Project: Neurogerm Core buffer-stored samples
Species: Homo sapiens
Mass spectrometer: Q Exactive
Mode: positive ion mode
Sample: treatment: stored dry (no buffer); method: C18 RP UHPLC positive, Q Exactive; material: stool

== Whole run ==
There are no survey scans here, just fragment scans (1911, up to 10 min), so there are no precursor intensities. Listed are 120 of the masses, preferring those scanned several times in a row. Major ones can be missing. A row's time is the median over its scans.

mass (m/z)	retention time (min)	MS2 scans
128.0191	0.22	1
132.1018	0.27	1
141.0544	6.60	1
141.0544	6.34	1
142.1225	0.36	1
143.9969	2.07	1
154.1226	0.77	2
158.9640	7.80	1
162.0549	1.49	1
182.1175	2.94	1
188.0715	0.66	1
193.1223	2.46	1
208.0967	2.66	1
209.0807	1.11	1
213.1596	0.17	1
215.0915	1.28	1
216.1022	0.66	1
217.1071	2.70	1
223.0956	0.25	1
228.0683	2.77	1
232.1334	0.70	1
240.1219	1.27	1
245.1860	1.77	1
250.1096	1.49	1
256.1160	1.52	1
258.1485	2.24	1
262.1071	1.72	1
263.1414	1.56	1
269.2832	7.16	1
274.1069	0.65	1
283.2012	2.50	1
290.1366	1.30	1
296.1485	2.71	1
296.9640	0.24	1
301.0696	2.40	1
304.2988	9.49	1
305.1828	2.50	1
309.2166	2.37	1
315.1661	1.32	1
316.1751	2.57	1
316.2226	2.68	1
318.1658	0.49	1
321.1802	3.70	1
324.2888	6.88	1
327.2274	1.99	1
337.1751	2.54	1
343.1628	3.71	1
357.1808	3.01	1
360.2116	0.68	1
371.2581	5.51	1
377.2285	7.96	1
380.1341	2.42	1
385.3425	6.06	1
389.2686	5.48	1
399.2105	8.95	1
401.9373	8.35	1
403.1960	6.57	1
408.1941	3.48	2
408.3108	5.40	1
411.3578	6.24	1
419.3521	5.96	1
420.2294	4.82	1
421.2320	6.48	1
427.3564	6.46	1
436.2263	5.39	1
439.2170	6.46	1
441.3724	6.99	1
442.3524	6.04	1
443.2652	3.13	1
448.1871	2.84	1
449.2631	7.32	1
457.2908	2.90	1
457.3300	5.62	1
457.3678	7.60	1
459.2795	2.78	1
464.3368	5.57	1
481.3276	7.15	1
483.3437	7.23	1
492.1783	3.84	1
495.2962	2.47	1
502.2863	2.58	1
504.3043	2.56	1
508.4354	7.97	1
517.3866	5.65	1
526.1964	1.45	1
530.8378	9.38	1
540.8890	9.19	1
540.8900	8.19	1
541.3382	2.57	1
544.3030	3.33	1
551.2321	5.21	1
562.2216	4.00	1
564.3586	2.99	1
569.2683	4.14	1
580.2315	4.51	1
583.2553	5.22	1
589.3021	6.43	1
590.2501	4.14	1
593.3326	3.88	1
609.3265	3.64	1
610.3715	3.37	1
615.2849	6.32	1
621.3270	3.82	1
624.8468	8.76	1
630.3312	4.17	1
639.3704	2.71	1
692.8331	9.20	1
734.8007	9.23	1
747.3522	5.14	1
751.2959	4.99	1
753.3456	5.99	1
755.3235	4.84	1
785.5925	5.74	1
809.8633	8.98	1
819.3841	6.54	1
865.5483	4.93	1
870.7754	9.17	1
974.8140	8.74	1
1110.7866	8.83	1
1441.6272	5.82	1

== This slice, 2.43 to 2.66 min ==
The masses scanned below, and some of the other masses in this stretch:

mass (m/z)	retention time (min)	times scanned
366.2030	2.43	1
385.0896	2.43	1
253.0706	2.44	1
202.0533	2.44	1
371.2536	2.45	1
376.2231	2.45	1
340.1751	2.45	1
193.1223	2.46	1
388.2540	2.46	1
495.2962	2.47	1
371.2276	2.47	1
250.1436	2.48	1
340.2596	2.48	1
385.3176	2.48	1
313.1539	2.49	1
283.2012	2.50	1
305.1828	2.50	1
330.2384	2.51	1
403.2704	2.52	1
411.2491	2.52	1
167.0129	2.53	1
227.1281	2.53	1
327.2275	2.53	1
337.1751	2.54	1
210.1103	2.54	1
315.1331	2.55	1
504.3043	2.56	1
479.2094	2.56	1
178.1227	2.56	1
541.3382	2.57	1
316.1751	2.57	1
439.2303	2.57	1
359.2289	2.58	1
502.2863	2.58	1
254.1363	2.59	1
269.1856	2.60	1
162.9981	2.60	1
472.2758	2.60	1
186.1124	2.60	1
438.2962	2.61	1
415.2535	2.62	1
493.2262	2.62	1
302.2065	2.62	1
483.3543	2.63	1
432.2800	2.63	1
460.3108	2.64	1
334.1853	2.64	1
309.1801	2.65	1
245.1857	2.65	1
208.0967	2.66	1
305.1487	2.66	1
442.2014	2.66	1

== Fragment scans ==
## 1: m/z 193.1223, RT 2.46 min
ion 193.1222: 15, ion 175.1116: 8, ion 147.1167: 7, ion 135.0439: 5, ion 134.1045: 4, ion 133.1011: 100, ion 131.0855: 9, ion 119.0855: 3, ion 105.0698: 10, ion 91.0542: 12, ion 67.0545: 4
The ion is C12H17O2+.
Peak assignments:
  193.1222 = C12H17O2+ precursor
  175.1116 = C12H15O+
  147.1167 = C11H15+
  135.0439 = C8H7O2+
  133.1011 = C10H13+
  131.0855 = C10H11+
  105.0698 = C8H9+
  91.0542 = C7H7+
Possible structures for C12H16O2 [M+H]+ (probability):
  CC(=O)OC1CC2CC1C1CC=CC21 (0.22)
  C=C(C)C1C=CC2(C)OC(=O)CC2C1 (0.06)
  other (0.72)

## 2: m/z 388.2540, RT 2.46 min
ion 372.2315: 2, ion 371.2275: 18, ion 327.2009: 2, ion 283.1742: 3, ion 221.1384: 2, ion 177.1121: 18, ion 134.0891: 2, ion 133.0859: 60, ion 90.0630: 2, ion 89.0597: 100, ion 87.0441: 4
C16H34O9, seen as [M+NH4]+; assigned to Octaethylene glycol, OCCOCCOCCOCCOCCOCCOCCOCCO. Likely class: Organooxygen compounds.
Peak assignments:
  371.2275 = C16H35O9+
  177.1121 = C8H17O4+
  133.0859 = C6H13O3+
  89.0597 = C4H9O2+
Possible structures for C16H34O9 [M+NH4]+ (probability):
  Octaethylene glycol, OCCOCCOCCOCCOCCOCCOCCOCCO (0.90)
  other (0.10)

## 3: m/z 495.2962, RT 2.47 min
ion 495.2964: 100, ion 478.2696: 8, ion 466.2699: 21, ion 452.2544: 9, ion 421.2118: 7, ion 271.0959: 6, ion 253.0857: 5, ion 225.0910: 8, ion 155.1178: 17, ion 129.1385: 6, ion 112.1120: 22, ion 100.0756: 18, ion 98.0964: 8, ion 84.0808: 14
C28H39N4O4+; most likely C28H38N4O4 as [M+H]+. No structure assigned. Likely class: Macrolactams.
Peak assignments:
  495.2964 = C28H39N4O4+ precursor
  478.2696 = C28H36N3O4+
  466.2699 = C27H36N3O4+
  452.2544 = C26H34N3O4+
  421.2118 = C25H29N2O4+
  271.0959 = C16H15O4+
  253.0857 = C16H13O3+
  225.0910 = C15H13O2+
  155.1178 = C8H15N2O+
  129.1385 = C7H17N2+
  112.1120 = C7H14N+
  100.0756 = C5H10NO+
  98.0964 = C6H12N+
  84.0808 = C5H10N+
Possible structures for C28H38N4O4 [M+H]+ (probability):
  O=C1CC2NCCCNCCCCN(CCCN1)C(=O)CCc1ccc(O)c(c1)Oc1ccc2cc1 (in silico) (0.18)
  other (0.82)

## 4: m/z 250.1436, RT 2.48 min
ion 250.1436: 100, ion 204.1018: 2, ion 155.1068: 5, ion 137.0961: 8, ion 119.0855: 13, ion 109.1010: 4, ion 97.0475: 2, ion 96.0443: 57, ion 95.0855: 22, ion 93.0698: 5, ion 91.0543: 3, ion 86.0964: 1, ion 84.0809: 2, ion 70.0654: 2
The ion is C14H20NO3+.
Peak assignments:
  250.1436 = C14H20NO3+ precursor
  155.1068 = C9H15O2+
  137.0961 = C9H13O+
  119.0855 = C9H11+
  109.1010 = C8H13+
  96.0443 = C5H6NO+
  95.0855 = C7H11+
  93.0698 = C7H9+
  91.0543 = C7H7+

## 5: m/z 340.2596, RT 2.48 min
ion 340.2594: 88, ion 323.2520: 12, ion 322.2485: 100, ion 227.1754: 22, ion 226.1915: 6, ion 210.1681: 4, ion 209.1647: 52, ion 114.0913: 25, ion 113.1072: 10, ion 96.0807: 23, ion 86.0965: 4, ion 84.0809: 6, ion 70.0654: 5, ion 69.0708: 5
The ion is C18H34N3O3+. Likely class: Lactams.
Peak assignments:
  340.2594 = C18H34N3O3+ precursor
  322.2485 = C18H32N3O2+
  227.1754 = C12H23N2O2+
  226.1915 = C12H24N3O+
  209.1647 = C12H21N2O+
  114.0913 = C6H12NO+
  113.1072 = C6H13N2+
  96.0807 = C6H10N+
  86.0965 = C5H12N+
  84.0809 = C5H10N+
  70.0654 = C4H8N+
  69.0708 = C5H9+

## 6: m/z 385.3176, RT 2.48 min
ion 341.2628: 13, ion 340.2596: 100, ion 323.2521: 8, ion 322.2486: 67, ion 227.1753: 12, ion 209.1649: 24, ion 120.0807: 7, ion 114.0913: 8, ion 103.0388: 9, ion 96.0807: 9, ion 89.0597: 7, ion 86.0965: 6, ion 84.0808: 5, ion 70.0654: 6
Precursor loses C2H7N to 340.2596. Fragments with one fitting formula: 120.0807 C8H10N+, 114.0913 C6H12NO+, 103.0388 C4H7O3+, 96.0807 C6H10N+, 89.0597 C4H9O2+, 86.0965 C5H12N+, 84.0808 C5H10N+, 70.0654 C4H8N+. Tentative formulas, best first: C20H41N4O3+ 0.16.

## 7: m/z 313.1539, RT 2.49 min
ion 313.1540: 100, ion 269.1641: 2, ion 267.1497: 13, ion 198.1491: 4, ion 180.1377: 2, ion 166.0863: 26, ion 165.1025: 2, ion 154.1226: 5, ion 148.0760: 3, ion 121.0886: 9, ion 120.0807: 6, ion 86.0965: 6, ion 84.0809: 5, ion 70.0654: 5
C18H21N2O3+; most likely C18H20N2O3 as [M+H]+. No structure assigned. Likely class: Carboxylic acids and derivatives.
Peak assignments:
  313.1540 = C18H21N2O3+ precursor
  269.1641 = C17H21N2O+
  267.1497 = C17H19N2O+
  166.0863 = C9H12NO2+
  165.1025 = C9H13N2O+
  154.1226 = C9H16NO+
  148.0760 = C9H10NO+
  121.0886 = C8H11N+•
  120.0807 = C8H10N+
  86.0965 = C5H12N+
  84.0809 = C5H10N+
  70.0654 = C4H8N+
Possible structures for C18H20N2O3 [M+H]+ (probability):
  Phe-Phe, NC(Cc1ccccc1)C(=O)NC(Cc1ccccc1)C(=O)O (0.28)
  other (0.72)

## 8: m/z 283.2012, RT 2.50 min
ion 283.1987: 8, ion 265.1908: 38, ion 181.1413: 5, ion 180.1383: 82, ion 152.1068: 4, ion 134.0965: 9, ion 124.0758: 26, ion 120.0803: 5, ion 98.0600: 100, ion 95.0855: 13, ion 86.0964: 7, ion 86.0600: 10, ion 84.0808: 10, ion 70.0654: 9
C15H27N2O3+; most likely C15H26N2O3 as [M+H]+. No structure assigned.
Peak assignments:
  283.1987 = C15H27N2O3+ precursor
  265.1908 = C15H25N2O2+
  180.1383 = C11H18NO+
  152.1068 = C9H14NO+
  134.0965 = C9H12N+
  124.0758 = C7H10NO+
  120.0803 = C8H10N+
  98.0600 = C5H8NO+
  95.0855 = C7H11+
  86.0964 = C5H12N+
  86.0600 = C4H8NO+
  84.0808 = C5H10N+
  70.0654 = C4H8N+

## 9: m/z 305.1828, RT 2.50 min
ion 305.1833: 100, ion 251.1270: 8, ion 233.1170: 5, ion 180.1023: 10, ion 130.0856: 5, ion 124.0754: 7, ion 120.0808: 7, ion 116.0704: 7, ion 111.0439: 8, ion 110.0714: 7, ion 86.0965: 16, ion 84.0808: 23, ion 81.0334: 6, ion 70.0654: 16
Comes out with scan 8, and together they fit one molecule, C15H26N2O3, as [M+H]+ there and [M+Na]+ here. That would make the ion C15H26N2NaO3+.
Peak assignments:
  305.1833 = C15H26N2NaO3+ precursor
  180.1023 = C10H14NO2+
  130.0856 = C6H12NO2+
  124.0754 = C7H10NO+
  120.0808 = C8H10N+
  116.0704 = C5H10NO2+
  111.0439 = C6H7O2+
  86.0965 = C5H12N+
  84.0808 = C5H10N+
  81.0334 = C5H5O+
  70.0654 = C4H8N+

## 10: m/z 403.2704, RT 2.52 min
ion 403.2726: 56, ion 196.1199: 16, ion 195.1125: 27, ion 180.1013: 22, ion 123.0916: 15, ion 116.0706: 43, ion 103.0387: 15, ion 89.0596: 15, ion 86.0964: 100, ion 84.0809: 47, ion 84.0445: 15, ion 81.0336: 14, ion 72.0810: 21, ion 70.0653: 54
Fragments with one fitting formula: 123.0916 C7H11N2+, 116.0706 C5H10NO2+, 103.0387 C4H7O3+, 89.0596 C4H9O2+, 86.0964 C5H12N+, 84.0809 C5H10N+, 84.0445 C4H6NO+, 81.0336 C5H5O+, 72.0810 C4H10N+, 70.0653 C4H8N+. Often a marker: 89.0596 (polyethylene glycol unit), 86.0964 (leucine or isoleucine immonium), 84.0809 (lysine or pipecolate immonium); isomers are possible. Tentative formulas, best first: C22H35N4O3+ 0.46.

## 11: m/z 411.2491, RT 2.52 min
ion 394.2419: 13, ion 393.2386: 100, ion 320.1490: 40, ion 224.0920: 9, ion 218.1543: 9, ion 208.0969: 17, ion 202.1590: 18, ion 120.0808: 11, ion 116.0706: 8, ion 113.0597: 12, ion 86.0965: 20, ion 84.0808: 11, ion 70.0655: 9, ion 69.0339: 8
Tentative composition C21H35N2O6+.
Peak assignments:
  393.2386 = C21H33N2O5+
  224.0920 = C11H14NO4+
  218.1543 = C14H20NO+
  208.0969 = C11H14NO3+
  202.1590 = C14H20N+
  120.0808 = C8H10N+
  116.0706 = C5H10NO2+
  113.0597 = C6H9O2+
  86.0965 = C5H12N+
  84.0808 = C5H10N+
  70.0655 = C4H8N+
  69.0339 = C4H5O+

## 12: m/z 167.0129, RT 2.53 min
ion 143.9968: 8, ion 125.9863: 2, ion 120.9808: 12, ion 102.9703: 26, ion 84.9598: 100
Likely inorganic or metal-containing ion.

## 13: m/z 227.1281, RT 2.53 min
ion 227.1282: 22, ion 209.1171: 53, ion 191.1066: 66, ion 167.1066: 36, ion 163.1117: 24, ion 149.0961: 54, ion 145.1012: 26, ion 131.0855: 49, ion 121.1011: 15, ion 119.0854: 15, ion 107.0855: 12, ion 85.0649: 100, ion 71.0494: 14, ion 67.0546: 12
[M+H]+ of C12H18O4. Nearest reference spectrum 12-hydroxyjasmonic acid, O=C(O)CC1CCC(=O)C1CC=CCCO; the fit is partial, so an isomer is as likely. Compound class: Fatty Acyls.
Peak assignments:
  227.1282 = C12H19O4+ precursor
  209.1171 = C12H17O3+
  191.1066 = C12H15O2+
  167.1066 = C10H15O2+
  163.1117 = C11H15O+
  149.0961 = C10H13O+
  145.1012 = C11H13+
  131.0855 = C10H11+
  119.0854 = C9H11+
  85.0649 = C5H9O+
  71.0494 = C4H7O+
  67.0546 = C5H7+

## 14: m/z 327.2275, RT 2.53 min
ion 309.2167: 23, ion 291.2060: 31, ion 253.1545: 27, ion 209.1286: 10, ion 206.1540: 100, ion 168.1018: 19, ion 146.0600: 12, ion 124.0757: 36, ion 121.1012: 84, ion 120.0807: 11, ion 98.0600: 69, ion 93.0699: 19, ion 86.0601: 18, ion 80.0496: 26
C17H31N2O4+; most likely C17H30N2O4 as [M+H]+. No structure assigned.
Peak assignments:
  309.2167 = C17H29N2O3+
  291.2060 = C17H27N2O2+
  253.1545 = C13H21N2O3+
  209.1286 = C11H17N2O2+
  206.1540 = C13H20NO+
  168.1018 = C9H14NO2+
  146.0600 = C9H8NO+
  124.0757 = C7H10NO+
  121.1012 = C9H13+
  120.0807 = C8H10N+
  98.0600 = C5H8NO+
  93.0699 = C7H9+
  86.0601 = C4H8NO+
  80.0496 = C5H6N+

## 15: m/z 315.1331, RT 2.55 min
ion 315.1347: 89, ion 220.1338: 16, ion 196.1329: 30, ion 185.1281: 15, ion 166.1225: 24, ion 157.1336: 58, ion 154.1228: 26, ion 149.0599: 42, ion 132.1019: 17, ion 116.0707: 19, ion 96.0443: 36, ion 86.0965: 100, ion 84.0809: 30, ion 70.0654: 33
The ion is C17H19N2O4+. Likely class: Carboxylic acids and derivatives.
Peak assignments:
  315.1347 = C17H19N2O4+ precursor
  149.0599 = C9H9O2+
  116.0707 = C5H10NO2+
  96.0443 = C5H6NO+
  86.0965 = C5H12N+
  84.0809 = C5H10N+
  70.0654 = C4H8N+

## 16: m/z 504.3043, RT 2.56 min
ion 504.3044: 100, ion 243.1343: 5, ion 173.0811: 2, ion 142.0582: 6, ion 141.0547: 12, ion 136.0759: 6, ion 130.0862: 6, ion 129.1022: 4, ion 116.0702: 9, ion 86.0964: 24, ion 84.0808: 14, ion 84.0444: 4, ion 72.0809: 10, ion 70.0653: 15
Fragments with one fitting formula: 141.0547 C7H9O3+, 136.0759 C8H10NO+, 130.0862 C6H12NO2+, 129.1022 C6H13N2O+, 116.0702 C5H10NO2+, 86.0964 C5H12N+, 84.0808 C5H10N+, 84.0444 C4H6NO+, 72.0809 C4H10N+, 70.0653 C4H8N+. Often a marker: 136.0759 (tyrosine immonium), 86.0964 (leucine or isoleucine immonium), 84.0808 (lysine or pipecolate immonium); isomers are possible. Tentative formulas, best first: C25H43N3NaO6+ 0.11.

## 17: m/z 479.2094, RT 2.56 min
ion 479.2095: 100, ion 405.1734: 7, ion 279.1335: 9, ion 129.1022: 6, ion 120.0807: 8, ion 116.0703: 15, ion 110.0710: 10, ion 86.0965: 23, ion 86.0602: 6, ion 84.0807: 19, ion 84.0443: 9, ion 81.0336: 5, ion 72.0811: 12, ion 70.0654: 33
Fragments with one fitting formula: 129.1022 C6H13N2O+, 120.0807 C8H10N+, 116.0703 C5H10NO2+, 110.0710 C5H8N3+, 86.0965 C5H12N+, 86.0602 C4H8NO+, 84.0807 C5H10N+, 84.0443 C4H6NO+, 81.0336 C5H5O+, 72.0811 C4H10N+, 70.0654 C4H8N+. Often a marker: 120.0807 (phenylalanine immonium), 110.0710 (histidine immonium), 86.0965 (leucine or isoleucine immonium); isomers are possible.

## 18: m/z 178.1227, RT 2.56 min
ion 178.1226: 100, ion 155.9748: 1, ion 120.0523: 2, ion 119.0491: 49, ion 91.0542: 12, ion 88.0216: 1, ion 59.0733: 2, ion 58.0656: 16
The ion is C11H16NO+. Likely class: Benzene and substituted derivatives.
Peak assignments:
  178.1226 = C11H16NO+ precursor
  119.0491 = C8H7O+
  91.0542 = C7H7+
  58.0656 = C3H8N+
Possible structures for C11H16NO [M]+ (probability):
  (3-formylphenyl)methyl-trimethylazanium, C[N+](C)(C)Cc1cccc(C=O)c1 (0.34)
  (2-formylphenyl)methyl-trimethylazanium, C[N+](C)(C)Cc1ccccc1C=O (0.27)
  trimethyl(phenacyl)azanium, C[N+](C)(C)CC(=O)c1ccccc1 (0.16)
  (4-formylphenyl)methyl-trimethylazanium, C[N+](C)(C)Cc1ccc(C=O)cc1 (0.04)
  other (0.19)

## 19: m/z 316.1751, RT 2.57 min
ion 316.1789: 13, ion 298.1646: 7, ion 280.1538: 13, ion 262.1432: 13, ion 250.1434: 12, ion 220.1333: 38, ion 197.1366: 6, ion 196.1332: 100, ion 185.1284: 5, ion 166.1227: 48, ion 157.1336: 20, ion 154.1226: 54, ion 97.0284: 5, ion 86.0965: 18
C15H26NO6+; most likely C15H25NO6 as [M+H]+. No structure assigned.
Peak assignments:
  316.1789 = C15H26NO6+ precursor
  298.1646 = C15H24NO5+
  280.1538 = C15H22NO4+
  262.1432 = C15H20NO3+
  250.1434 = C14H20NO3+
  220.1333 = C13H18NO2+
  196.1332 = C11H18NO2+
  166.1227 = C10H16NO+
  154.1226 = C9H16NO+
  97.0284 = C5H5O2+
  86.0965 = C5H12N+

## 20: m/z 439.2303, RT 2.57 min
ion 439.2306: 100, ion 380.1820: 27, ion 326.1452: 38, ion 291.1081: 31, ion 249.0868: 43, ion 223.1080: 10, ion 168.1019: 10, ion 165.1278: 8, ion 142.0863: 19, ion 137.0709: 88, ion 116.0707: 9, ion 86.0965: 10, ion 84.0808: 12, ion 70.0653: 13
Fragments with one fitting formula: 165.1278 C11H17O+, 142.0863 C7H12NO2+, 137.0709 C7H9N2O+, 116.0707 C5H10NO2+, 86.0965 C5H12N+, 84.0808 C5H10N+, 70.0653 C4H8N+. Tentative formulas, best first: C19H31N6O6+ 0.28.

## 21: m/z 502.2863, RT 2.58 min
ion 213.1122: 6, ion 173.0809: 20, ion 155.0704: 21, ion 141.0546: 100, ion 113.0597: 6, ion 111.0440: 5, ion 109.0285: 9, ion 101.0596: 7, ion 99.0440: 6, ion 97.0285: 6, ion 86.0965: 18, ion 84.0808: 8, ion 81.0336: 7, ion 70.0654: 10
C21H44NO12+; most likely C21H40O12 as [M+NH4]+. No structure assigned.
Peak assignments:
  213.1122 = C11H17O4+
  173.0809 = C8H13O4+
  155.0704 = C8H11O3+
  141.0546 = C7H9O3+
  113.0597 = C6H9O2+
  111.0440 = C6H7O2+
  109.0285 = C6H5O2+
  101.0596 = C5H9O2+
  99.0440 = C5H7O2+
  97.0285 = C5H5O2+
  81.0336 = C5H5O+

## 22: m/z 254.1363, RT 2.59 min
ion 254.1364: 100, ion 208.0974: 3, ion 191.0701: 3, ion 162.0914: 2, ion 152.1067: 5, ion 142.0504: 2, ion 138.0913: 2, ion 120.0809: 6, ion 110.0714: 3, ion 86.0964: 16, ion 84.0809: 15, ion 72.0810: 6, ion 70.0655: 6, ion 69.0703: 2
C11H21NNaO4+; most likely C11H21NO4 as [M+Na]+. No structure assigned. This ion alone may not settle the call.
Peak assignments:
  254.1364 = C11H21NNaO4+ precursor
  162.0914 = C10H12NO+
  152.1067 = C9H14NO+
  142.0504 = C6H8NO3+
  138.0913 = C8H12NO+
  120.0809 = C8H10N+
  86.0964 = C5H12N+
  84.0809 = C5H10N+
  72.0810 = C4H10N+
  70.0655 = C4H8N+
  69.0703 = C5H9+

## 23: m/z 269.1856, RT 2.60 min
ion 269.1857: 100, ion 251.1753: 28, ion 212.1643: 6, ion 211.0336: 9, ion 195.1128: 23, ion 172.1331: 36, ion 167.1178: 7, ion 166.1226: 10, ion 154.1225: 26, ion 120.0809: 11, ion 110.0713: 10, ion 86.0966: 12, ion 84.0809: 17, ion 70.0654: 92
C14H25N2O3+; most likely C14H24N2O3 as [M+H]+. No structure assigned. Likely class: Carboxylic acids and derivatives.
Peak assignments:
  269.1857 = C14H25N2O3+ precursor
  251.1753 = C14H23N2O2+
  212.1643 = C12H22NO2+
  195.1128 = C10H15N2O2+
  172.1331 = C9H18NO2+
  167.1178 = C9H15N2O+
  166.1226 = C10H16NO+
  154.1225 = C9H16NO+
  120.0809 = C8H10N+
  86.0966 = C5H12N+
  84.0809 = C5H10N+
  70.0654 = C4H8N+
Possible structures for C14H24N2O3 [M+H]+ (probability):
  O=C(O)CC1(CNC(=O)C2CCCN2)CCCCC1 (0.11)
  NC1(C(=O)NCC2(CC(=O)O)CCCCC2)CCC1 (0.08)
  other (0.81)

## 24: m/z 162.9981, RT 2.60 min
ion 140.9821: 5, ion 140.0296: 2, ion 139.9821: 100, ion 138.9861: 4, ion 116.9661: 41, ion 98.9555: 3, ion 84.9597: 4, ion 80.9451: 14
Likely inorganic or metal-containing ion.

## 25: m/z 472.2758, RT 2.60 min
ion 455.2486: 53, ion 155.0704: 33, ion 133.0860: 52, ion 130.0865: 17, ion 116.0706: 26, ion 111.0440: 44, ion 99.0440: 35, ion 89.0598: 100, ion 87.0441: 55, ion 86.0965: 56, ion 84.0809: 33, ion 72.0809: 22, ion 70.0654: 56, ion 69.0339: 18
The ion is C20H42NO11+.
Peak assignments:
  455.2486 = C20H39O11+
  155.0704 = C8H11O3+
  133.0860 = C6H13O3+
  111.0440 = C6H7O2+
  99.0440 = C5H7O2+
  89.0598 = C4H9O2+
  87.0441 = C4H7O2+
  69.0339 = C4H5O+

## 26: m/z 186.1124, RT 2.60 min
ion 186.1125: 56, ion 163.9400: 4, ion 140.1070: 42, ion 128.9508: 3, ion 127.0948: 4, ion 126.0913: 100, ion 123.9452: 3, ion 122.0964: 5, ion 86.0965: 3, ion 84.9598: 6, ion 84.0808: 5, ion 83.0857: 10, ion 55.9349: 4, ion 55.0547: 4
The ion is C9H16NO3+.
Peak assignments:
  186.1125 = C9H16NO3+ precursor
  140.1070 = C8H14NO+
  126.0913 = C7H12NO+
  122.0964 = C8H12N+
  84.0808 = C5H10N+
  83.0857 = C6H11+
  55.0547 = C4H7+

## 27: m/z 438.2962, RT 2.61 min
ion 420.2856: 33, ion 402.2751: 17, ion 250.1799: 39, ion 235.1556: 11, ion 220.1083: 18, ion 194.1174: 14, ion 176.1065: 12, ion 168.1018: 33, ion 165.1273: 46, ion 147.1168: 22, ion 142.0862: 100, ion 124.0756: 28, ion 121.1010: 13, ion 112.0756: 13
The ion is C23H40N3O5+.
Peak assignments:
  420.2856 = C23H38N3O4+
  402.2751 = C23H36N3O3+
  250.1799 = C15H24NO2+
  235.1556 = C14H21NO2+•
  220.1083 = C11H14N3O2+
  194.1174 = C11H16NO2+
  176.1065 = C11H14NO+
  168.1018 = C9H14NO2+
  165.1273 = C11H17O+
  147.1168 = C11H15+
  142.0862 = C7H12NO2+
  124.0756 = C7H10NO+
  121.1010 = C9H13+
  112.0756 = C6H10NO+

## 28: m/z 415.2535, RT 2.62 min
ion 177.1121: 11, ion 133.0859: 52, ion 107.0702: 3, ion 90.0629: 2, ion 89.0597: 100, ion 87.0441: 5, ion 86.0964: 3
Tentative: Nonaethylene glycol (C18H38O10, [M+H]+), OCCOCCOCCOCCOCCOCCOCCOCCOCCO, or a close isomer. Belongs to Organooxygen compounds.
Peak assignments:
  177.1121 = C8H17O4+
  133.0859 = C6H13O3+
  107.0702 = C4H11O3+
  89.0597 = C4H9O2+
  87.0441 = C4H7O2+

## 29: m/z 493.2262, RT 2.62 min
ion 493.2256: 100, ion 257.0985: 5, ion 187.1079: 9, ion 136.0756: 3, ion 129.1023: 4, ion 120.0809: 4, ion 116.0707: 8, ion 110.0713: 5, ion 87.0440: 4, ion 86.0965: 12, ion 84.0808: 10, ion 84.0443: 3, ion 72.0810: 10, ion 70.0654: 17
Fragments with one fitting formula: 136.0756 C8H10NO+, 129.1023 C6H13N2O+, 120.0809 C8H10N+, 116.0707 C5H10NO2+, 110.0713 C5H8N3+, 87.0440 C4H7O2+, 86.0965 C5H12N+, 84.0808 C5H10N+, 84.0443 C4H6NO+, 72.0810 C4H10N+, 70.0654 C4H8N+. Often a marker: 136.0756 (tyrosine immonium), 120.0809 (phenylalanine immonium), 110.0713 (histidine immonium); isomers are possible.

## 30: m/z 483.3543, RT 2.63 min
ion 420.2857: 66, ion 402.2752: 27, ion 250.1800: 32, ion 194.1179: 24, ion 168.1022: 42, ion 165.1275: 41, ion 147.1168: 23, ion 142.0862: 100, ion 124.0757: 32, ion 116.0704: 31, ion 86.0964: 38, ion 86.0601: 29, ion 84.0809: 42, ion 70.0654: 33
Fragments with one fitting formula: 165.1275 C11H17O+, 147.1168 C11H15+, 142.0862 C7H12NO2+, 124.0757 C7H10NO+, 116.0704 C5H10NO2+, 86.0964 C5H12N+, 86.0601 C4H8NO+, 84.0809 C5H10N+, 70.0654 C4H8N+. Often a marker: 86.0964 (leucine or isoleucine immonium), 84.0809 (lysine or pipecolate immonium), 70.0654 (proline immonium); isomers are possible. Tentative formulas, best first: C25H47N4O5+ 0.13.

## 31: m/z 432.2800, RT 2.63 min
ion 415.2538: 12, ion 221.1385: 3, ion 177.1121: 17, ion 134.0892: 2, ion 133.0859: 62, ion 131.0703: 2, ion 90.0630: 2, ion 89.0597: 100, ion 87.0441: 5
Elutes with scan 28, and the two masses fit one molecule, C18H38O10, as [M+H]+ there and [M+NH4]+ here. [M+NH4]+ of C18H38O10, probably Nonaethylene glycol, OCCOCCOCCOCCOCCOCCOCCOCCOCCO. Likely class: Organooxygen compounds.
Peak assignments:
  415.2538 = C18H39O10+
  177.1121 = C8H17O4+
  133.0859 = C6H13O3+
  89.0597 = C4H9O2+
  87.0441 = C4H7O2+
Possible structures for C18H38O10 [M+NH4]+ (probability):
  Nonaethylene glycol, OCCOCCOCCOCCOCCOCCOCCOCCOCCO (0.88)
  other (0.12)

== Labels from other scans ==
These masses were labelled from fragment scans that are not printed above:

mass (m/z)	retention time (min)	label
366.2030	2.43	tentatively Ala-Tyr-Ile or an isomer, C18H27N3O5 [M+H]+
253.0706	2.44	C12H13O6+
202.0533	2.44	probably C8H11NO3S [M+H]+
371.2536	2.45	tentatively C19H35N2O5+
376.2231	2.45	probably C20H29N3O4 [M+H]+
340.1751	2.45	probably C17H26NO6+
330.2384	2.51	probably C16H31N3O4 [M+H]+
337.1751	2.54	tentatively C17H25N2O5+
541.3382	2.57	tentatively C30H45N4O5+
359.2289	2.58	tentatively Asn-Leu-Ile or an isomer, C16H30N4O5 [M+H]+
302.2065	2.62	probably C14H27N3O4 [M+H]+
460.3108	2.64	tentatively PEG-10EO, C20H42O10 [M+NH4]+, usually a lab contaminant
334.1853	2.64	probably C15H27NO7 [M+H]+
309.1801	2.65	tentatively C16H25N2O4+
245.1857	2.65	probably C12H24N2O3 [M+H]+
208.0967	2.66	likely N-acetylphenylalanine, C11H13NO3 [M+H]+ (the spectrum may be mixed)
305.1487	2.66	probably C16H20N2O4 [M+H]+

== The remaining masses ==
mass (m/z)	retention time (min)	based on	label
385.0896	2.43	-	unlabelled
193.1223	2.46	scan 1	C12H17O2+
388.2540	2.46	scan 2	Octaethylene glycol, C16H34O9 [M+NH4]+, usually a lab contaminant
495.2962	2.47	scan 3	probably C28H38N4O4 [M+H]+
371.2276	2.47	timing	probably [M+H]+ of the molecule that gives 388.2540 (Octaethylene glycol), usually a lab contaminant
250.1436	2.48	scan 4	C14H20NO3+
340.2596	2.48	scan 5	C18H34N3O3+
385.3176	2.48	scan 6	unlabelled
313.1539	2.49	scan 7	probably C18H20N2O3 [M+H]+
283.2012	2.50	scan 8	probably C15H26N2O3 [M+H]+
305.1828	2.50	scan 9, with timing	probably [M+Na]+ of the molecule that gives 283.2012 (C15H26N2O3)
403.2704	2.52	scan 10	unlabelled
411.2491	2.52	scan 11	tentatively C21H35N2O6+
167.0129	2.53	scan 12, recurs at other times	probably an inorganic or metal-containing ion (perhaps background, or a peak's tail)
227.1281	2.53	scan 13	tentatively 12-hydroxyjasmonic acid or an isomer, C12H18O4 [M+H]+
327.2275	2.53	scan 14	probably C17H30N2O4 [M+H]+
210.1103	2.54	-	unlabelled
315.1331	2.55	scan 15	C17H19N2O4+
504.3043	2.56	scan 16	unlabelled
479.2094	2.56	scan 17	unlabelled
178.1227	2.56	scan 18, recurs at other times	C11H16NO+ (perhaps background, or a peak's tail)
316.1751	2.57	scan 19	probably C15H25NO6 [M+H]+
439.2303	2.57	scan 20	unlabelled
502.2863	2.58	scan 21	probably C21H40O12 [M+NH4]+
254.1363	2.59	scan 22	probably C11H21NO4 [M+Na]+
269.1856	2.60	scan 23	probably C14H24N2O3 [M+H]+
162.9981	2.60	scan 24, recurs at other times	probably an inorganic or metal-containing ion (perhaps background, or a peak's tail)
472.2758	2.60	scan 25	C20H42NO11+, in a PEG-type series, so probably a contaminant
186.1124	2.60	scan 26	C9H16NO3+
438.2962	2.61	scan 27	C23H40N3O5+
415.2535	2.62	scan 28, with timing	probably [M+H]+ of the molecule that gives 432.2800 (likely Nonaethylene glycol), usually a lab contaminant
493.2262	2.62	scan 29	unlabelled
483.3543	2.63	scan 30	unlabelled
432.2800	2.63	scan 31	likely Nonaethylene glycol, C18H38O10 [M+NH4]+, usually a lab contaminant
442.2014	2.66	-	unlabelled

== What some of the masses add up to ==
- At 2.46 min, 2 masses probably come from one molecule, Octaethylene glycol (C16H34O9), usually a lab contaminant: 388.2540 [M+NH4]+ and 371.2276 [M+H]+.
- At 2.50 min, 2 masses probably come from one molecule, C15H26N2O3: 283.2012 [M+H]+ and 305.1828 [M+Na]+.
- At 2.63 min, 2 masses probably come from one molecule, likely Nonaethylene glycol (C18H38O10), usually a lab contaminant: 432.2800 [M+NH4]+ and 415.2535 [M+H]+.